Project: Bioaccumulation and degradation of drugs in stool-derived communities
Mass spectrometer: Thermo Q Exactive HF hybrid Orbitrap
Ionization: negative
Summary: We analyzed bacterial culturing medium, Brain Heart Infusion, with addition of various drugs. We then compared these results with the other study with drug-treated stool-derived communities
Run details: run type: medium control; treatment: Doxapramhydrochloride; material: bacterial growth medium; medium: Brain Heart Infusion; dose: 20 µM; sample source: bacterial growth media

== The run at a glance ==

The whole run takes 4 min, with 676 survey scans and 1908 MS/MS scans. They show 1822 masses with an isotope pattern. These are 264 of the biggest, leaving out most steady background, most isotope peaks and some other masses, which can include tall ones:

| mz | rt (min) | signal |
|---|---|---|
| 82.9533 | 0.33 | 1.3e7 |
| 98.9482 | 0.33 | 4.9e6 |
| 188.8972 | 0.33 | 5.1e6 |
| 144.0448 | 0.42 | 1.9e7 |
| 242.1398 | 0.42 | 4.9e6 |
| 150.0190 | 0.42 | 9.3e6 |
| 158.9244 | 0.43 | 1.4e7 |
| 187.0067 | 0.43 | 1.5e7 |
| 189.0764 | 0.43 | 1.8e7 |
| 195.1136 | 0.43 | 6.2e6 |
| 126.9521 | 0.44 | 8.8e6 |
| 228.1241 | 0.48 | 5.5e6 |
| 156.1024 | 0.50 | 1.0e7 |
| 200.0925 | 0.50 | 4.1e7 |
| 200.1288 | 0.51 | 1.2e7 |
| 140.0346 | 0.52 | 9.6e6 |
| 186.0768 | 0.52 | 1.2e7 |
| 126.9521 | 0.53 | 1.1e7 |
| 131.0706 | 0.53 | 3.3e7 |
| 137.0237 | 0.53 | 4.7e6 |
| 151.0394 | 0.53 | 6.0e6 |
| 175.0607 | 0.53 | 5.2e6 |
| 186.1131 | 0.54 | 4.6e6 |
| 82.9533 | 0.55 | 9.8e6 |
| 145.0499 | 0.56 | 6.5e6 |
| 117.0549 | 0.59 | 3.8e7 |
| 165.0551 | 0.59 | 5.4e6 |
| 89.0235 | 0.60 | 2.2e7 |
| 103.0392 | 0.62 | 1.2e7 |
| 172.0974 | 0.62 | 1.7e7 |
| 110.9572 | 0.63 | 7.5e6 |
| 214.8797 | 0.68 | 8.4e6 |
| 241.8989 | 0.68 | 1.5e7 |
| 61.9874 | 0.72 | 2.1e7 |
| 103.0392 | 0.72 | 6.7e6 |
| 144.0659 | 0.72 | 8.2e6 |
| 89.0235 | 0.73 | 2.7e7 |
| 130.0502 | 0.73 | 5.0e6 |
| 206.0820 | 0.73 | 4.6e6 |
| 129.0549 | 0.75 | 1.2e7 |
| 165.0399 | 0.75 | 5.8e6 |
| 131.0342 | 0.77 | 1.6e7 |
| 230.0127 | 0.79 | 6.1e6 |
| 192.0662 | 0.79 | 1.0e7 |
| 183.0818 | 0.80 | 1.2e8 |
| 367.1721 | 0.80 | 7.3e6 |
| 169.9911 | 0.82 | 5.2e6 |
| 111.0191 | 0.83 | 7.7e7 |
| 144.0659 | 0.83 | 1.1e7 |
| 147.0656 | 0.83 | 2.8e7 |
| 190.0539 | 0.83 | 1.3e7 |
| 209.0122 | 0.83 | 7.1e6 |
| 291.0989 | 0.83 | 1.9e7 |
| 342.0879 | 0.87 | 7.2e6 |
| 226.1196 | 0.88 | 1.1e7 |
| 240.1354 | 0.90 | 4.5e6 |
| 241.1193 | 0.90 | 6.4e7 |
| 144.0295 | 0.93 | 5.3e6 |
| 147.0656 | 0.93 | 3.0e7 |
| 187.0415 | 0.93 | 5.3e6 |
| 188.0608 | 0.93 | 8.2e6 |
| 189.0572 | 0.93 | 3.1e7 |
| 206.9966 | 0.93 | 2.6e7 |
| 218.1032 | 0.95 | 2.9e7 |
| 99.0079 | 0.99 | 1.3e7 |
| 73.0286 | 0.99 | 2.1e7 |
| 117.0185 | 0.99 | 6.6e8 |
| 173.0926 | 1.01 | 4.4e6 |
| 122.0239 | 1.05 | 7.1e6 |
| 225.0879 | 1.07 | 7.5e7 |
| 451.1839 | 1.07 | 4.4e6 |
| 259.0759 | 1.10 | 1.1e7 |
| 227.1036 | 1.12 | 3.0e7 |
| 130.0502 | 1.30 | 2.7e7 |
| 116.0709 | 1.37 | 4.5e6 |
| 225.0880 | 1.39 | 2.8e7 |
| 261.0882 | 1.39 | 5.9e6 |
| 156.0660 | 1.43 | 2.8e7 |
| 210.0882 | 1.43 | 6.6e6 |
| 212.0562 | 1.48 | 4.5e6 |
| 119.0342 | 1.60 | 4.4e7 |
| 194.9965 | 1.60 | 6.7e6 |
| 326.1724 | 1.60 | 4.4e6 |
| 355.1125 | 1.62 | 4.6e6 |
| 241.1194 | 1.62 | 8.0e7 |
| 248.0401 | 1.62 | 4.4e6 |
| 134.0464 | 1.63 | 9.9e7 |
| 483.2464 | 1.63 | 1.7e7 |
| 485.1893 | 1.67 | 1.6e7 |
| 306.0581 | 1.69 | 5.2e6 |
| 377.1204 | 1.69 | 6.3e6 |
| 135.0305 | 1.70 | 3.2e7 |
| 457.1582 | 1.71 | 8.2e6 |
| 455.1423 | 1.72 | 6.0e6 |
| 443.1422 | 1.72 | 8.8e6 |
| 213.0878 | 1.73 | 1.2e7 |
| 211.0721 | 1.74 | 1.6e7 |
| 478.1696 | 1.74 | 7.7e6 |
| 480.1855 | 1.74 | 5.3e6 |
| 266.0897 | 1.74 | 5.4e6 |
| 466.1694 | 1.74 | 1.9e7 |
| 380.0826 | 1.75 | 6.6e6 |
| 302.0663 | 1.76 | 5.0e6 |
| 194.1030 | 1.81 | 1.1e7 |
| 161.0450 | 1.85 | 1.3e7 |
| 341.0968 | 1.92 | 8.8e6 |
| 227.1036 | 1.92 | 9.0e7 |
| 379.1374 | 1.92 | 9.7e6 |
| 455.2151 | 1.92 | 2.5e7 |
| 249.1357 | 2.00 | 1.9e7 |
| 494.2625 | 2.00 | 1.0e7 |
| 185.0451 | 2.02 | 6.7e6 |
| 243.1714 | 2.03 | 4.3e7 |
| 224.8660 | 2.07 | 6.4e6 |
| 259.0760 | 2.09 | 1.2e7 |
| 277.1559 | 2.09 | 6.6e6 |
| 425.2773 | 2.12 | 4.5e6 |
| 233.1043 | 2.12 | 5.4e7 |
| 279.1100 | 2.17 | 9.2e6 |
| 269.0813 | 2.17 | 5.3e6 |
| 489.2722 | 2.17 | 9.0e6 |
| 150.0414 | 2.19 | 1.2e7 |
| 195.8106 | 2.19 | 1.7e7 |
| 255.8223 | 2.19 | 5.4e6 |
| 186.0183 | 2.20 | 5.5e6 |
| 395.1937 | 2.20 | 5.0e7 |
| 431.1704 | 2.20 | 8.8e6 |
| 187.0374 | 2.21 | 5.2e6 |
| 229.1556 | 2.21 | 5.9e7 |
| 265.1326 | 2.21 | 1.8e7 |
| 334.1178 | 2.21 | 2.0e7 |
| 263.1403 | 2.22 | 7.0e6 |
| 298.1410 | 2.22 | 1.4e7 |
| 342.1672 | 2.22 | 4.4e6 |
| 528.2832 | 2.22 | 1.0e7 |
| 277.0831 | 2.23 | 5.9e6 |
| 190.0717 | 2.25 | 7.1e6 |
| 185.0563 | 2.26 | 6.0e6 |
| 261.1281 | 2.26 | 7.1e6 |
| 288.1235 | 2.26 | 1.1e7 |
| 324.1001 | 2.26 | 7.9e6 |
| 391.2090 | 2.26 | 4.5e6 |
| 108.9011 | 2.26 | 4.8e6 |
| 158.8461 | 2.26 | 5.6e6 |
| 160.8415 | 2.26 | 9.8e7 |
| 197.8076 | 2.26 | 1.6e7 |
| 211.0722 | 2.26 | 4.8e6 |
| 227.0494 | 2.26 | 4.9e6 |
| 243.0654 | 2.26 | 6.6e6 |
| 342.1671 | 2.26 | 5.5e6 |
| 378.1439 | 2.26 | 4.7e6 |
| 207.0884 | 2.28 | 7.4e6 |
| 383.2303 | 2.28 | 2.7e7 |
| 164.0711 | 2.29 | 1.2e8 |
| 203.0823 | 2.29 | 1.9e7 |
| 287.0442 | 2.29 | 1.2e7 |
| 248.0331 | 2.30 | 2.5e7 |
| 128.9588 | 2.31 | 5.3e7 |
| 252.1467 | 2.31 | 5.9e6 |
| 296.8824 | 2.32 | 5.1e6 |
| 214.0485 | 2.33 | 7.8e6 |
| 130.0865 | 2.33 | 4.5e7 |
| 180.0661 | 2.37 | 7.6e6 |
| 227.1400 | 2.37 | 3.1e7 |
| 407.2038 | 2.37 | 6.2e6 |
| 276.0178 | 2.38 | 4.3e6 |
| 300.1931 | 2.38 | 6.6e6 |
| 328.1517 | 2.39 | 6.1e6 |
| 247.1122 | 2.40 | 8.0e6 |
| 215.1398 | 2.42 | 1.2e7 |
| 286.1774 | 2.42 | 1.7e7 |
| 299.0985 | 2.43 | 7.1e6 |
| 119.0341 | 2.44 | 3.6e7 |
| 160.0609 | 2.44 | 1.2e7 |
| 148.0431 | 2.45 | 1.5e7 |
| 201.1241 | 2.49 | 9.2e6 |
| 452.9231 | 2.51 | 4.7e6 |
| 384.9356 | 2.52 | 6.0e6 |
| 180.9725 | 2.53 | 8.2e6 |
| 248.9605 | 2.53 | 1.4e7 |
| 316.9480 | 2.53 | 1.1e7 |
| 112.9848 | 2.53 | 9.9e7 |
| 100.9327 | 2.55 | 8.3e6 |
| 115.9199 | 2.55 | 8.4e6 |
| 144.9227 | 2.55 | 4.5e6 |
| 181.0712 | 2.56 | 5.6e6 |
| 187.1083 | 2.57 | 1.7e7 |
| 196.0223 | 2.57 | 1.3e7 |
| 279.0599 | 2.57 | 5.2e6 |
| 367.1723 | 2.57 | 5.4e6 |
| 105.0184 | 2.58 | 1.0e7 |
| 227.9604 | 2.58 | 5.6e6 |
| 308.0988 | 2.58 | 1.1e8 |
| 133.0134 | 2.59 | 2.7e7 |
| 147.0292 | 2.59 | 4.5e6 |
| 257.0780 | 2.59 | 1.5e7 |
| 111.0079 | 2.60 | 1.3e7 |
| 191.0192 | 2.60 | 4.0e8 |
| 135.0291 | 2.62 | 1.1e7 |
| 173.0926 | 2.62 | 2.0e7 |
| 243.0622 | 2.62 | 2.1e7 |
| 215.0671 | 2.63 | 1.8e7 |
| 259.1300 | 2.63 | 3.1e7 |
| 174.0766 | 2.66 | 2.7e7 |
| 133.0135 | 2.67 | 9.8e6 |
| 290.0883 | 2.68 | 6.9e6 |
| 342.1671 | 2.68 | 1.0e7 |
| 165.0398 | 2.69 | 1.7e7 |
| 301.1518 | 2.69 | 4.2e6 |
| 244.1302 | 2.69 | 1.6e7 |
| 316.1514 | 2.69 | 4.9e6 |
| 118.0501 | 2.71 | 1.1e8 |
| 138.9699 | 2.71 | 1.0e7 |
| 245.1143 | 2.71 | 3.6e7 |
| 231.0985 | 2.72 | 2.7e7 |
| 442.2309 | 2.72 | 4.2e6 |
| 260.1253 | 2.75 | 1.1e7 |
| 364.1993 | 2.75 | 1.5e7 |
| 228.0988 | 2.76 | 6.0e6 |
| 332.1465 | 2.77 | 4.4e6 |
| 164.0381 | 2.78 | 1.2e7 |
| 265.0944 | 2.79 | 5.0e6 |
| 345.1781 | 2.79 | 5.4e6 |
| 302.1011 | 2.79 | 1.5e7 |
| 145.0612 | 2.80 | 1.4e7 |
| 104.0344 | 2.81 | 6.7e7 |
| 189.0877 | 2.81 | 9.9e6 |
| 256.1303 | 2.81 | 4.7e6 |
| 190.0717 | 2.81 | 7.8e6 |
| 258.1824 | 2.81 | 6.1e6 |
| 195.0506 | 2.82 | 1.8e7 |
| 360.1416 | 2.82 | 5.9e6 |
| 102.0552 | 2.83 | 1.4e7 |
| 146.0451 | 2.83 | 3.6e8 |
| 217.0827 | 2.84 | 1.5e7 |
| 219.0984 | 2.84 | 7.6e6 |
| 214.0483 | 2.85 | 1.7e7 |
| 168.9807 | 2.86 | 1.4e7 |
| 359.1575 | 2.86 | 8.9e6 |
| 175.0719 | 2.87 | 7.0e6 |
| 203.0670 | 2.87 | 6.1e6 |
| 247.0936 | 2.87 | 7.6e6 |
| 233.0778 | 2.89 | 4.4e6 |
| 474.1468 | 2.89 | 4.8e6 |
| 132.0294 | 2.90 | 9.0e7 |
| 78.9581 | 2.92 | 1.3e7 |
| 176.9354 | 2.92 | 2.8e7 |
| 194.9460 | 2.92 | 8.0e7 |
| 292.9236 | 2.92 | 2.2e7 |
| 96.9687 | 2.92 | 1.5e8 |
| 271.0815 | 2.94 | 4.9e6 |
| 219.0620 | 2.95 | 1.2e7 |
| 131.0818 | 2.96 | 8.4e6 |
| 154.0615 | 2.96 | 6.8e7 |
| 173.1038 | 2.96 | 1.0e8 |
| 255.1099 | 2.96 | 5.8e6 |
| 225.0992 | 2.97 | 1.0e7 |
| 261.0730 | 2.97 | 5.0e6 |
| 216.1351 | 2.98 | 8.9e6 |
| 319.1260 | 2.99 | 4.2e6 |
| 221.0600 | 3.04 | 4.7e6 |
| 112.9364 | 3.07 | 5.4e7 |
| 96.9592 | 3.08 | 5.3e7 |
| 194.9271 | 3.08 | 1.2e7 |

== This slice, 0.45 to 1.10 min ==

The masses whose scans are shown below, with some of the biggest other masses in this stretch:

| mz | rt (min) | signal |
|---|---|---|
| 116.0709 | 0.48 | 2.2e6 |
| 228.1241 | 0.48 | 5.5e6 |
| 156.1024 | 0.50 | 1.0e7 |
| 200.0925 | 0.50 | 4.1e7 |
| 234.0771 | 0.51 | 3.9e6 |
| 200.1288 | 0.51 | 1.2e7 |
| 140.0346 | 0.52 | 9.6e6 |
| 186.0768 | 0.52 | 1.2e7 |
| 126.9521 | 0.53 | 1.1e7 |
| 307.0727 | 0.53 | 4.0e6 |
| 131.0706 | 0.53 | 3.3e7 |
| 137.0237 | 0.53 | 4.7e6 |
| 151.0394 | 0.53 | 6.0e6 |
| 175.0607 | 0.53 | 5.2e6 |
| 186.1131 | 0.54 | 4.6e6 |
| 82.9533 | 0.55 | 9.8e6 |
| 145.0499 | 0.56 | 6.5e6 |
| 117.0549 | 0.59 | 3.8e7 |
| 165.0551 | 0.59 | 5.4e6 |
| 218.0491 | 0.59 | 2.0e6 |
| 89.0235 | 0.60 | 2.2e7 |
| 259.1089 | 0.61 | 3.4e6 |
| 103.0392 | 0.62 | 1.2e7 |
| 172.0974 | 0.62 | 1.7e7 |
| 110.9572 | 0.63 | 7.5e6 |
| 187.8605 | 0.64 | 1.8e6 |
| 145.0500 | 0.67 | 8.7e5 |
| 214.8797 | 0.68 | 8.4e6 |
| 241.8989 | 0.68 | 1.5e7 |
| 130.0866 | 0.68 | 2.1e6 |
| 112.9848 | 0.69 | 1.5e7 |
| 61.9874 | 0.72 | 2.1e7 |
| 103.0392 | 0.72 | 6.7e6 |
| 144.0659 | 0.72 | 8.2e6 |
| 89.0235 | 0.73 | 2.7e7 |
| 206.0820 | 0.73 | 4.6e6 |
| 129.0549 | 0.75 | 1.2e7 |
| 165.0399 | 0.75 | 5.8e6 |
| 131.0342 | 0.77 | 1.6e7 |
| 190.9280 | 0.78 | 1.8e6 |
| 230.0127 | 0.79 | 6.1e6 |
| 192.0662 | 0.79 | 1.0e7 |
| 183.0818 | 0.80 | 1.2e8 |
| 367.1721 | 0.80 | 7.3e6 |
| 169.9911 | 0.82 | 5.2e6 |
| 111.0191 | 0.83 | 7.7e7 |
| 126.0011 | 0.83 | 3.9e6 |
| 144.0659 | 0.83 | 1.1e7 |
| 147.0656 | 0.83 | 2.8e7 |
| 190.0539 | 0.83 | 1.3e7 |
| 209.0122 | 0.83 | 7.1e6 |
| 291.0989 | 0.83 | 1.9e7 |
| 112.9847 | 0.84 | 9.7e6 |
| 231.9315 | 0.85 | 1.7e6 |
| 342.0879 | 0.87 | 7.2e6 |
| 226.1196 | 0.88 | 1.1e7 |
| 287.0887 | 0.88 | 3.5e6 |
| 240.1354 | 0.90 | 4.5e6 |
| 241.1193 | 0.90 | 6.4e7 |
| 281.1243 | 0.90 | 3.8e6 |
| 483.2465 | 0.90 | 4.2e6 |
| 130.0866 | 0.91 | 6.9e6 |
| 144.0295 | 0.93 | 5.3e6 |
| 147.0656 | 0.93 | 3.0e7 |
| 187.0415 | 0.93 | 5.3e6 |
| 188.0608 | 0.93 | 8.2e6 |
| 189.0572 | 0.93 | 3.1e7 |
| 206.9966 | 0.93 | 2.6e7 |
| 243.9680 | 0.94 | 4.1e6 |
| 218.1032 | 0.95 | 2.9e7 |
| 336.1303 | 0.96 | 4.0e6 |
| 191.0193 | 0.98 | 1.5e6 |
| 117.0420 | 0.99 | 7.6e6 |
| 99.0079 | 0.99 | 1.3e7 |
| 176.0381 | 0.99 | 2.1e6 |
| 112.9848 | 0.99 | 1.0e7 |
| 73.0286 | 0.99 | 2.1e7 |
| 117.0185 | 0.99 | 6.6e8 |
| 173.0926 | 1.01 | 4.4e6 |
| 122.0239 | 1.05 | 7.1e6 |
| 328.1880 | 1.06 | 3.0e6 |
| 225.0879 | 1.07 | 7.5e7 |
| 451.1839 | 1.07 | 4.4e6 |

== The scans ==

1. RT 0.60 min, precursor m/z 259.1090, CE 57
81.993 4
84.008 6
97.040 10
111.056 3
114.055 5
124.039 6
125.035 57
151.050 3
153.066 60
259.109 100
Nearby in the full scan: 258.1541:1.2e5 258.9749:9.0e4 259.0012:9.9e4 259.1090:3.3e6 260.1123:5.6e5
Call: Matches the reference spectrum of cyclo(tyrosyl-prolyl). Formula C14H16N2O3, ion [M-H]-, structure O=C1C(Cc2ccc(O)cc2)N=C(O)C2CCCN12.
Assigned peaks: 259.109 precursor | 153.066 C7H9N2O2- from *C1N=C(O)C2CCCN2C1=O | 151.050 C7H7N2O2- from *C1N=C(O)C2CCCN2C1=O | 125.035 C5H5N2O2- | 124.039 C6H6NO2- | 97.040 C4H5N2O- | 84.008 C3H2NO2- | 81.993 C3NO2-

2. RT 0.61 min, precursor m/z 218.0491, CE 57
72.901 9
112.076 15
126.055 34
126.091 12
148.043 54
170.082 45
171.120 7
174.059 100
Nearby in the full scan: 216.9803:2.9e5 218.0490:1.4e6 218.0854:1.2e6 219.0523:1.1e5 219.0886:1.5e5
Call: Ion C8H12NO4S-, likely [M-H]- of C8H13NO4S; structure open. Likely class: Carboxylic acids and derivatives.
Structure candidates for C8H13NO4S [M-H]-, most likely first: CSCCC(NC(=O)C(C)=O)C(=O)O (in silico) (0.21) | something else (0.79)
Assigned peaks: 174.059 C7H12NO2S- loss of CO2 | 170.082 C8H12NO3- loss of OS | 148.043 C5H10NO2S- loss of C3H2O2 | 126.091 C7H12NO- loss of CO3S | 126.055 C6H8NO2- loss of C2H4O2S | 112.076 C6H10NO-

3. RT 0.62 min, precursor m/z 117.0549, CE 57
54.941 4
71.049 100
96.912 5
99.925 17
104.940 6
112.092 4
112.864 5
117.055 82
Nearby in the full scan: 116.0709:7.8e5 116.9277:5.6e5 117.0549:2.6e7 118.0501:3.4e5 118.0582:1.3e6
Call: Ion formula C5H9O3-; adduct and structure open.
Assigned peaks: 117.055 precursor | 71.049 C4H7O- loss of CH2O2

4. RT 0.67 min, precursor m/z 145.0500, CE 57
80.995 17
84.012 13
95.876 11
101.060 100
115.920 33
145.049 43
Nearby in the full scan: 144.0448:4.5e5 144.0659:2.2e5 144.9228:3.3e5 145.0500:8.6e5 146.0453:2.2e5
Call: Ion formula probably C6H9O4-.
Assigned peaks: 145.049 precursor | 101.060 C5H9O2- loss of CO2

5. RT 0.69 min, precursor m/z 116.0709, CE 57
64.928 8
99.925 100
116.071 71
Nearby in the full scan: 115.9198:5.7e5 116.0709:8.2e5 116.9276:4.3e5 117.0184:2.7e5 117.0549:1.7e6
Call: Ion formula C5H10NO2-; adduct and structure open. This scan alone may not settle the call.

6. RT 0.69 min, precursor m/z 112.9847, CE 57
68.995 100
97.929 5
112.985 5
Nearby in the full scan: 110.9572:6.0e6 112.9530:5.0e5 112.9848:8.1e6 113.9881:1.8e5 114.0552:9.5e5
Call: [M-H]- of C2HF3O2, probably Trifluoroacetic acid, O=C(O)C(F)(F)F.
Structure candidates for C2HF3O2 [M-H]-, most likely first: Trifluoroacetic acid, O=C(O)C(F)(F)F (0.82) | something else (0.18)
Assigned peaks: 112.985 precursor | 68.995 CF3- loss of CO2

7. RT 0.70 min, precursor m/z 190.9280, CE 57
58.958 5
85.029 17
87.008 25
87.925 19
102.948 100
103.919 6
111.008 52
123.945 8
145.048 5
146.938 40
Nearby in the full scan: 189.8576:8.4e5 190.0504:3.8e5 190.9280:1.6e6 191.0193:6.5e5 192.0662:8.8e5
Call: Likely inorganic or metal-containing ion.

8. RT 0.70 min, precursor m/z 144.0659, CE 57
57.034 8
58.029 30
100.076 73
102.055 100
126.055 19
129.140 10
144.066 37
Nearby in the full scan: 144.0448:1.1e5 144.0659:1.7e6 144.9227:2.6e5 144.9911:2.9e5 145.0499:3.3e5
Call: [M-H]- of C6H11NO3, probably 4-acetamidobutanoate, CC(=O)NCCCC(=O)O.
Structure candidates for C6H11NO3 [M-H]-, most likely first: 4-acetamidobutanoate, CC(=O)NCCCC(=O)O (0.89) | something else (0.11)
Assigned peaks: 144.066 precursor | 126.055 C6H8NO2- loss of H2O | 102.055 C4H8NO2- loss of C2H2O | 100.076 C5H10NO- loss of CO2 | 58.029 C2H4NO- loss of C4H6O2 | 57.034 C3H5O- loss of C3H5NO2

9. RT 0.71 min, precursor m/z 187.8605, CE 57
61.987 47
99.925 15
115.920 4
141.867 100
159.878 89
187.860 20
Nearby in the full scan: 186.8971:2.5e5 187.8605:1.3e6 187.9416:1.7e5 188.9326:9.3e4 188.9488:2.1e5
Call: Likely inorganic or metal-containing ion.

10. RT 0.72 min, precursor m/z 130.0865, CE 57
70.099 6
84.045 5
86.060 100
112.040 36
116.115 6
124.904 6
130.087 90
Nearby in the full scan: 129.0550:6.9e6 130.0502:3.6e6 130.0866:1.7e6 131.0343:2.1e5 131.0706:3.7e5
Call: Ion formula probably C6H12NO2-. The spectrum may be mixed.
Assigned peaks: 130.087 precursor | 86.060 C4H8NO- loss of C2H4O | 84.045 C4H6NO- loss of C2H6O

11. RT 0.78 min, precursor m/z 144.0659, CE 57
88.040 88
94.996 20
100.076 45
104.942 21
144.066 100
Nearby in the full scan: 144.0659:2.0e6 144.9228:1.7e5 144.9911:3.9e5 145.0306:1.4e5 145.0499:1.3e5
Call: Ion C6H10NO3-, likely [M-H]- of C6H11NO3; structure open.
Structure candidates for C6H11NO3 [M-H]-, most likely first: N-Propionylalanine, CCC(=O)NC(C)C(=O)O (0.14) | 3,4-dihydroxy-3,5-dimethylpyrrolidin-2-one, CC1NC(=O)C(C)(O)C1O (0.05) | something else (0.81)
Assigned peaks: 144.066 precursor | 100.076 C5H10NO- loss of CO2 | 88.040 C3H6NO2- loss of C3H4O

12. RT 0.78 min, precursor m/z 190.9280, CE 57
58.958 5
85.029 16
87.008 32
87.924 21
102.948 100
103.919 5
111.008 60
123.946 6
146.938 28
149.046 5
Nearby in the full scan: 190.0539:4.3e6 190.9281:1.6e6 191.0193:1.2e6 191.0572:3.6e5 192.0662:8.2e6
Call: Likely inorganic or metal-containing ion.

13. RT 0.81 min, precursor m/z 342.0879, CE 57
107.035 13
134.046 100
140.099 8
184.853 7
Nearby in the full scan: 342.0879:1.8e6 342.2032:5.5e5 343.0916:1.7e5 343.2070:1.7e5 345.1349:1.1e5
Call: Ion formula probably C12H16N5O5S-.

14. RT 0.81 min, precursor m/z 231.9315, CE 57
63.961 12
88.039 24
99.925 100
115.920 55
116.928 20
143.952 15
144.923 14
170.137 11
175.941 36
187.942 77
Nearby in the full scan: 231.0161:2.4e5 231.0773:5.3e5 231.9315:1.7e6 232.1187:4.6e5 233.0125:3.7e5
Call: Likely inorganic or metal-containing ion.

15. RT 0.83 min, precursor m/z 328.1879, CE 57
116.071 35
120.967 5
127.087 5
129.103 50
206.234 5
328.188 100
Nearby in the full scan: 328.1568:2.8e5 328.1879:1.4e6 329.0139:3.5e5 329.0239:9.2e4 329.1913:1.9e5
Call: Ion formula probably C15H26N3O5-.
Assigned peaks: 328.188 precursor | 129.103 C6H13N2O- | 127.087 C6H11N2O- | 116.071 C5H10NO2-

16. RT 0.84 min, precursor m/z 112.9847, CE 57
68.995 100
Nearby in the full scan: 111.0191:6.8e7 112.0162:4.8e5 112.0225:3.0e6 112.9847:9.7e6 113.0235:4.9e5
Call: [M-H]- of C2HF3O2, probably Trifluoroacetic acid, O=C(O)C(F)(F)F. Likely class: Carboxylic acids and derivatives. This scan alone may not settle the call.
Structure candidates for C2HF3O2 [M-H]-, most likely first: Trifluoroacetic acid, O=C(O)C(F)(F)F (0.77) | something else (0.23)
Assigned peaks: 68.995 CF3- loss of CO2

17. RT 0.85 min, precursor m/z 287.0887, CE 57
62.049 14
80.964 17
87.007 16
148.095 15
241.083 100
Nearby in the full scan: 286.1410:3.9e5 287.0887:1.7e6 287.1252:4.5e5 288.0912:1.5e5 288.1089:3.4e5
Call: Ion formula probably C9H20O8P-.
Assigned peaks: 241.083 C8H18O6P- loss of CH2O2 | 87.007 C3H3O3-

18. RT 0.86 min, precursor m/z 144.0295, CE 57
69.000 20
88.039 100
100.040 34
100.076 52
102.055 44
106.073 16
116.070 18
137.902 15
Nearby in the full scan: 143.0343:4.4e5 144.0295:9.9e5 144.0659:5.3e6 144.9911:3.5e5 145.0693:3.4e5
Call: Ion formula probably C5H6NO4-. The spectrum may be mixed.

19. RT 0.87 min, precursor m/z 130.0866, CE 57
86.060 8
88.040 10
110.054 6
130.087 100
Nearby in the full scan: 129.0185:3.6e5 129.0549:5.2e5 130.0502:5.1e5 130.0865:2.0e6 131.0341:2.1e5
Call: Ion C6H12NO2-, likely [M-H]- of C6H13NO2; structure open.
Structure candidates for C6H13NO2 [M-H]-, most likely first: 2-hydroxy-N-propan-2-ylpropanamide, CC(C)NC(=O)C(C)O (0.07) | 2-hydroxy-N-propylpropanamide, CCCNC(=O)C(C)O (0.03) | something else (0.90)
Assigned peaks: 130.087 precursor | 88.040 C3H6NO2- loss of C3H6 | 86.060 C4H8NO- loss of C2H4O

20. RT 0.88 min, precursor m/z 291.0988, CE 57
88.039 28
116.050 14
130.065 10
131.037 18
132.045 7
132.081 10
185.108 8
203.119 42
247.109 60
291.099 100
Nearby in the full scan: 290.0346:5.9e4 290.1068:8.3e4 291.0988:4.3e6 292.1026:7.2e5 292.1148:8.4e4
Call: Ion formula probably C14H15N2O5-.
Assigned peaks: 291.099 precursor | 247.109 C13H15N2O3- loss of CO2 | 203.119 C12H15N2O- loss of C2O4 | 185.108 C12H13N2- | 132.081 C9H10N- | 132.045 C8H6NO- | 130.065 C9H8N- | 116.050 C8H6N- | 88.039 C3H6NO2-

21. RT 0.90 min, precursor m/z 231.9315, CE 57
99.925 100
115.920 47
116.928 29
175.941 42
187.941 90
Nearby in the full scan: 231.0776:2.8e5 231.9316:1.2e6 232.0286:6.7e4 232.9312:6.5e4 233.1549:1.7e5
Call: Likely inorganic or metal-containing ion.

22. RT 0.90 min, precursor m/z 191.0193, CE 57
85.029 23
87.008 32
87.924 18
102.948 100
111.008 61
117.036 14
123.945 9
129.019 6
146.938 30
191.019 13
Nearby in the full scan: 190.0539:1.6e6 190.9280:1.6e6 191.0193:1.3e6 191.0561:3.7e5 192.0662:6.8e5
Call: Ion formula C6H7O7-; adduct and structure open. Some main peaks are unassigned, so the spectrum may be mixed. The spectrum may be mixed.

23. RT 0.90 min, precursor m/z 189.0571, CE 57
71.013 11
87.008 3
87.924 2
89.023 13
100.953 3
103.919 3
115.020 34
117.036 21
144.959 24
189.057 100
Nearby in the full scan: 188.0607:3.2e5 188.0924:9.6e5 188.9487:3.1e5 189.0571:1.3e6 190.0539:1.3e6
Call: Unknown.

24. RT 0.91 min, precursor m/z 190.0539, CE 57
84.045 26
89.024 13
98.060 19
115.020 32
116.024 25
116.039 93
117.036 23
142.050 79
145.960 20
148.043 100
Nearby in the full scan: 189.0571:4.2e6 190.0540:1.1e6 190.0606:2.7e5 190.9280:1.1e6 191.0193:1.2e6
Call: Neutral losses: C2H2O to 148.043, CH4S to 142.050.

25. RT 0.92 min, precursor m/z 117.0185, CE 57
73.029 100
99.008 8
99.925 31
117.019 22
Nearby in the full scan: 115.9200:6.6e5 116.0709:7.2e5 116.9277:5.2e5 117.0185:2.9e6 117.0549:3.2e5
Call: [M-H]- of C4H6O4, probably Succinic acid, O=C(O)CCC(=O)O.
Structure candidates for C4H6O4 [M-H]-, most likely first: Succinic acid, O=C(O)CCC(=O)O (0.75) | something else (0.25)
Assigned peaks: 117.019 precursor | 99.008 C4H3O3- loss of H2O | 73.029 C3H5O2- loss of CO2

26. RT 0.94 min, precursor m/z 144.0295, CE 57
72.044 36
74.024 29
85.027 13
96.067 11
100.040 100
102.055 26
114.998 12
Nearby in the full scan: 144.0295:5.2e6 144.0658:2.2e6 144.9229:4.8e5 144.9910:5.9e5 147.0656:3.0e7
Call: Ion C5H6NO4-, likely [M-H]- of C5H7NO4; structure open.
Structure candidates for C5H7NO4 [M-H]-, most likely first: 2-(2-oxopropanoylamino)acetic acid, CC(=O)C(=O)NCC(=O)O (0.18) | 2-(oxaldehydoylamino)propanoic acid, CC(NC(=O)C=O)C(=O)O (0.04) | something else (0.78)
Assigned peaks: 100.040 C4H6NO2- loss of CO2 | 74.024 C2H4NO2- loss of C3H2O2 | 72.044 C3H6NO- loss of C2O3

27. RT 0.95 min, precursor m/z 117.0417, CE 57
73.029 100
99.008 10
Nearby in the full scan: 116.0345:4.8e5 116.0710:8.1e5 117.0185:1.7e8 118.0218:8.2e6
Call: Ion formula probably C2H5N4O2-. This scan alone may not settle the call. The spectrum may be mixed.
Structure candidates for C2H6N4O2 [M-H]-, most likely first: Biurea, NC(=O)NNC(N)=O (0.18) | something else (0.82)

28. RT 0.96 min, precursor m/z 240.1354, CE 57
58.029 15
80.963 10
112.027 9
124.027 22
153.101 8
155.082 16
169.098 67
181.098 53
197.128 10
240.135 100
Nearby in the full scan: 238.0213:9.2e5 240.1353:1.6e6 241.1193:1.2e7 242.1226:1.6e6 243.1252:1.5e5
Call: Tentatively CC(C)CC1NC(=O)C(CCC(N)=O)NC1=O or a related isomer (C11H19N3O3, [M-H]-).
Assigned peaks: 240.135 precursor | 197.128 C10H17N2O2- loss of HNCO | 181.098 C9H13N2O2- loss of C2H5NO | 169.098 C8H13N2O2- loss of C3H5NO | 155.082 C7H11N2O2- loss of C4H7NO | 153.101 C8H13N2O- loss of C3H5NO2 | 58.029 C2H4NO-

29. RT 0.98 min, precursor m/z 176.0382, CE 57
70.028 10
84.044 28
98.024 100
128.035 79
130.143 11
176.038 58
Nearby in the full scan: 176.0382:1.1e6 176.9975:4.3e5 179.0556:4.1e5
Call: [M-H]- of C6H11NO3S, probably N-formyl-l-methionine, CSCCC(NC=O)C(=O)O.
Structure candidates for C6H11NO3S [M-H]-, most likely first: N-formyl-l-methionine, CSCCC(NC=O)C(=O)O (0.74) | something else (0.26)
Assigned peaks: 176.038 precursor | 128.035 C5H6NO3- loss of CH4S | 98.024 C4H4NO2- loss of C2H6OS | 84.044 C4H6NO- loss of C2H4O2S | 70.028 C3H4NO-

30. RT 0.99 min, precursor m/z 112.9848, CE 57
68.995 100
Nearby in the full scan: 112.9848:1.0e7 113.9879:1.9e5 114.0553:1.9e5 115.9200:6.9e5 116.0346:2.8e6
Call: [M-H]- of C2HF3O2, probably Trifluoroacetic acid, O=C(O)C(F)(F)F. This scan alone may not settle the call.
Structure candidates for C2HF3O2 [M-H]-, most likely first: Trifluoroacetic acid, O=C(O)C(F)(F)F (0.77) | something else (0.23)
Assigned peaks: 68.995 CF3- loss of CO2

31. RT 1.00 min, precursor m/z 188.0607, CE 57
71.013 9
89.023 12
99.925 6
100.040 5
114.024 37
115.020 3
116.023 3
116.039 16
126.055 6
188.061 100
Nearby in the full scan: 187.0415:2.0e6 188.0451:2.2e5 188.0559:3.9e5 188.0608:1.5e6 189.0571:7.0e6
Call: Not annotated.

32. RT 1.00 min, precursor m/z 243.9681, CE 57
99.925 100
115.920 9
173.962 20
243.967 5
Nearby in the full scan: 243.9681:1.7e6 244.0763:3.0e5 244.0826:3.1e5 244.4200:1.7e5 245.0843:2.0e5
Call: Likely inorganic or metal-containing ion.

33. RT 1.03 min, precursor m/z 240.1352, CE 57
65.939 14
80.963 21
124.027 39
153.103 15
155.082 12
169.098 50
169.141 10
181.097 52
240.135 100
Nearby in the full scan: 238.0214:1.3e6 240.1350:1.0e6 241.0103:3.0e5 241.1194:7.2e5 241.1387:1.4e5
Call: Tentatively CC(C)CC1NC(=O)C(CCC(N)=O)NC1=O or a related isomer (C11H19N3O3, [M-H]-).
Assigned peaks: 240.135 precursor | 181.097 C9H13N2O2- loss of C2H5NO | 169.098 C8H13N2O2- loss of C3H5NO | 155.082 C7H11N2O2- loss of C4H7NO | 153.103 C8H13N2O- loss of C3H5NO2

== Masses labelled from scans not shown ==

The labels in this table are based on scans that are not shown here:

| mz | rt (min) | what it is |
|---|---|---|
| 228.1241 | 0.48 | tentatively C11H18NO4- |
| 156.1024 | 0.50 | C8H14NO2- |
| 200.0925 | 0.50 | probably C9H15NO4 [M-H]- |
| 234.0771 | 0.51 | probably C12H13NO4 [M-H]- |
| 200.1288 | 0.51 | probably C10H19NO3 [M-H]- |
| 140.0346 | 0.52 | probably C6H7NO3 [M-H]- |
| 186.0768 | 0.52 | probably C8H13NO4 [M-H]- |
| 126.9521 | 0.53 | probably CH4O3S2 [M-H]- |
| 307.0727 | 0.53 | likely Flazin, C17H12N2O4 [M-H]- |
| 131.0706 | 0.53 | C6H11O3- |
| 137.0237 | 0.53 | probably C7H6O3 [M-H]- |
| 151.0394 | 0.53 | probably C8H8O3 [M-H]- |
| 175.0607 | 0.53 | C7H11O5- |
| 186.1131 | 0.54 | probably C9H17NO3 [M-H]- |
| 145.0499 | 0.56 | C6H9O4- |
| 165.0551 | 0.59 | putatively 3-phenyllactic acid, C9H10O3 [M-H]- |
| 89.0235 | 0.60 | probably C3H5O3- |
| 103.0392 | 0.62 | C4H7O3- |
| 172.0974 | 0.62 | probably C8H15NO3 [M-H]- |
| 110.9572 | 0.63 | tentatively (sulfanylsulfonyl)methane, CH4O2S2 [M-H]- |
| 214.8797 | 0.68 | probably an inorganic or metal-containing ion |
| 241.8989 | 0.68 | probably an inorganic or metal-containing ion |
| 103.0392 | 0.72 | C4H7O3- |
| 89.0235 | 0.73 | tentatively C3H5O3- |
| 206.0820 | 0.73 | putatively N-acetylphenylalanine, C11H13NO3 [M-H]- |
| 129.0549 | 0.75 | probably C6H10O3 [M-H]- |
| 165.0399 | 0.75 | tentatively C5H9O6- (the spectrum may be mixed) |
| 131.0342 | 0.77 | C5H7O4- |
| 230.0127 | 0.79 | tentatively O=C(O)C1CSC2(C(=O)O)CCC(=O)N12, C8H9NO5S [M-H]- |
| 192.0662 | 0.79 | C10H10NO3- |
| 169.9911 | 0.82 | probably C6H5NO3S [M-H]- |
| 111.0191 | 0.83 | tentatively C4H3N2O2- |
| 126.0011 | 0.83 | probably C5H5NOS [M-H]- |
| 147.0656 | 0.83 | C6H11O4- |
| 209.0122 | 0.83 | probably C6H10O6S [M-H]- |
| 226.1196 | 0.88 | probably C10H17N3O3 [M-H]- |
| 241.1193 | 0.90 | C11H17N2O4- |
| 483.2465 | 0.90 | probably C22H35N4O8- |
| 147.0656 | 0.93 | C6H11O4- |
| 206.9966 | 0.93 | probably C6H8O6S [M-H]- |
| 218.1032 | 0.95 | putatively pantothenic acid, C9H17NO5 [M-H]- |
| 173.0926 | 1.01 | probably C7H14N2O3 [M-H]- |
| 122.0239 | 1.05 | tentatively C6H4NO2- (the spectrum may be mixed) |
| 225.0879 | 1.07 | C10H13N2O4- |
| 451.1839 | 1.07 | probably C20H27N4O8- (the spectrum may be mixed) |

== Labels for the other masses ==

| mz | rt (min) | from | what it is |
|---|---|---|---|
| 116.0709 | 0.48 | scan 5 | probably C5H10NO2- |
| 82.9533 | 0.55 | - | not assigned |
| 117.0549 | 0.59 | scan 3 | C5H9O3- |
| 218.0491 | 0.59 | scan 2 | probably C8H13NO4S [M-H]- |
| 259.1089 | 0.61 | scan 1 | putatively cyclo(tyrosyl-prolyl), C14H16N2O3 [M-H]- |
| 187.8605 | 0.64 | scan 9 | probably an inorganic or metal-containing ion |
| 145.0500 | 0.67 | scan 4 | tentatively C6H9O4- |
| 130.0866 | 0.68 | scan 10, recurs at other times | tentatively C6H12NO2- (the spectrum may be mixed) (perhaps background, or a peak's tail) |
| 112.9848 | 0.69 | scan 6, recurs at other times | likely Trifluoroacetic acid, C2HF3O2 [M-H]-, usually a lab contaminant (perhaps background, or a peak's tail) |
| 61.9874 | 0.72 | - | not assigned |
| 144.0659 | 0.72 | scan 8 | likely 4-acetamidobutanoate, C6H11NO3 [M-H]- |
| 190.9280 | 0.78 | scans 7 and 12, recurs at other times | probably an inorganic or metal-containing ion (perhaps background, or a peak's tail) |
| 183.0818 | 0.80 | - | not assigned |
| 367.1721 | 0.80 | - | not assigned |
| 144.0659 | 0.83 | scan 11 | probably C6H11NO3 [M-H]- |
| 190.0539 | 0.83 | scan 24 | not assigned |
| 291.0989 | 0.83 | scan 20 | tentatively C14H15N2O5- |
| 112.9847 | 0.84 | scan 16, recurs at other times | likely Trifluoroacetic acid, C2HF3O2 [M-H]-, usually a lab contaminant (perhaps background, or a peak's tail) |
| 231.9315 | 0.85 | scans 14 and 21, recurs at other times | probably an inorganic or metal-containing ion (perhaps background, or a peak's tail) |
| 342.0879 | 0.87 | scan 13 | tentatively C12H16N5O5S- |
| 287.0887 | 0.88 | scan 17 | tentatively C9H20O8P- |
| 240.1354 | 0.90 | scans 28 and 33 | tentatively CC(C)CC1NC(=O)C(CCC(N)=O)NC1=O or an isomer, C11H19N3O3 [M-H]- |
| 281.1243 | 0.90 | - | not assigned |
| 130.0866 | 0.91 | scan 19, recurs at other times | probably C6H13NO2 [M-H]- (perhaps background, or a peak's tail) |
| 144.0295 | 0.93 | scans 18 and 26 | probably C5H7NO4 [M-H]- |
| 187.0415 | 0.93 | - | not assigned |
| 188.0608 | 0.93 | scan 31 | not assigned |
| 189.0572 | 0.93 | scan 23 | not assigned |
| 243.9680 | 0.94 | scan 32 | probably an inorganic or metal-containing ion |
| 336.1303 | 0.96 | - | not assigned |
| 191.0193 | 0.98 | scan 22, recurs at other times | probably C6H7O7- (the spectrum may be mixed) (perhaps background, or a peak's tail) |
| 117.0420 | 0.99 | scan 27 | tentatively C2H5N4O2- (the spectrum may be mixed) |
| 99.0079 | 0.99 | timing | probably [M-H-H2O]- of the molecule that gives 117.0185 (likely Succinic acid) |
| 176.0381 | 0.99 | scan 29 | likely N-formyl-l-methionine, C6H11NO3S [M-H]- |
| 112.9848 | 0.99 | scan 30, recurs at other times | likely Trifluoroacetic acid, C2HF3O2 [M-H]-, usually a lab contaminant (perhaps background, or a peak's tail) |
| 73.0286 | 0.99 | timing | probably an in-source fragment of the molecule that gives 117.0185 (likely Succinic acid) |
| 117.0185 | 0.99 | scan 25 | likely Succinic acid, C4H6O4 [M-H]- |
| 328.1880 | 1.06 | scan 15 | tentatively C15H26N3O5- |

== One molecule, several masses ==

- At 0.99 min, 3 masses probably come from one molecule, likely Succinic acid (C4H6O4): 117.0185 [M-H]-, 99.0079 [M-H-H2O]- and 73.0286 fragment.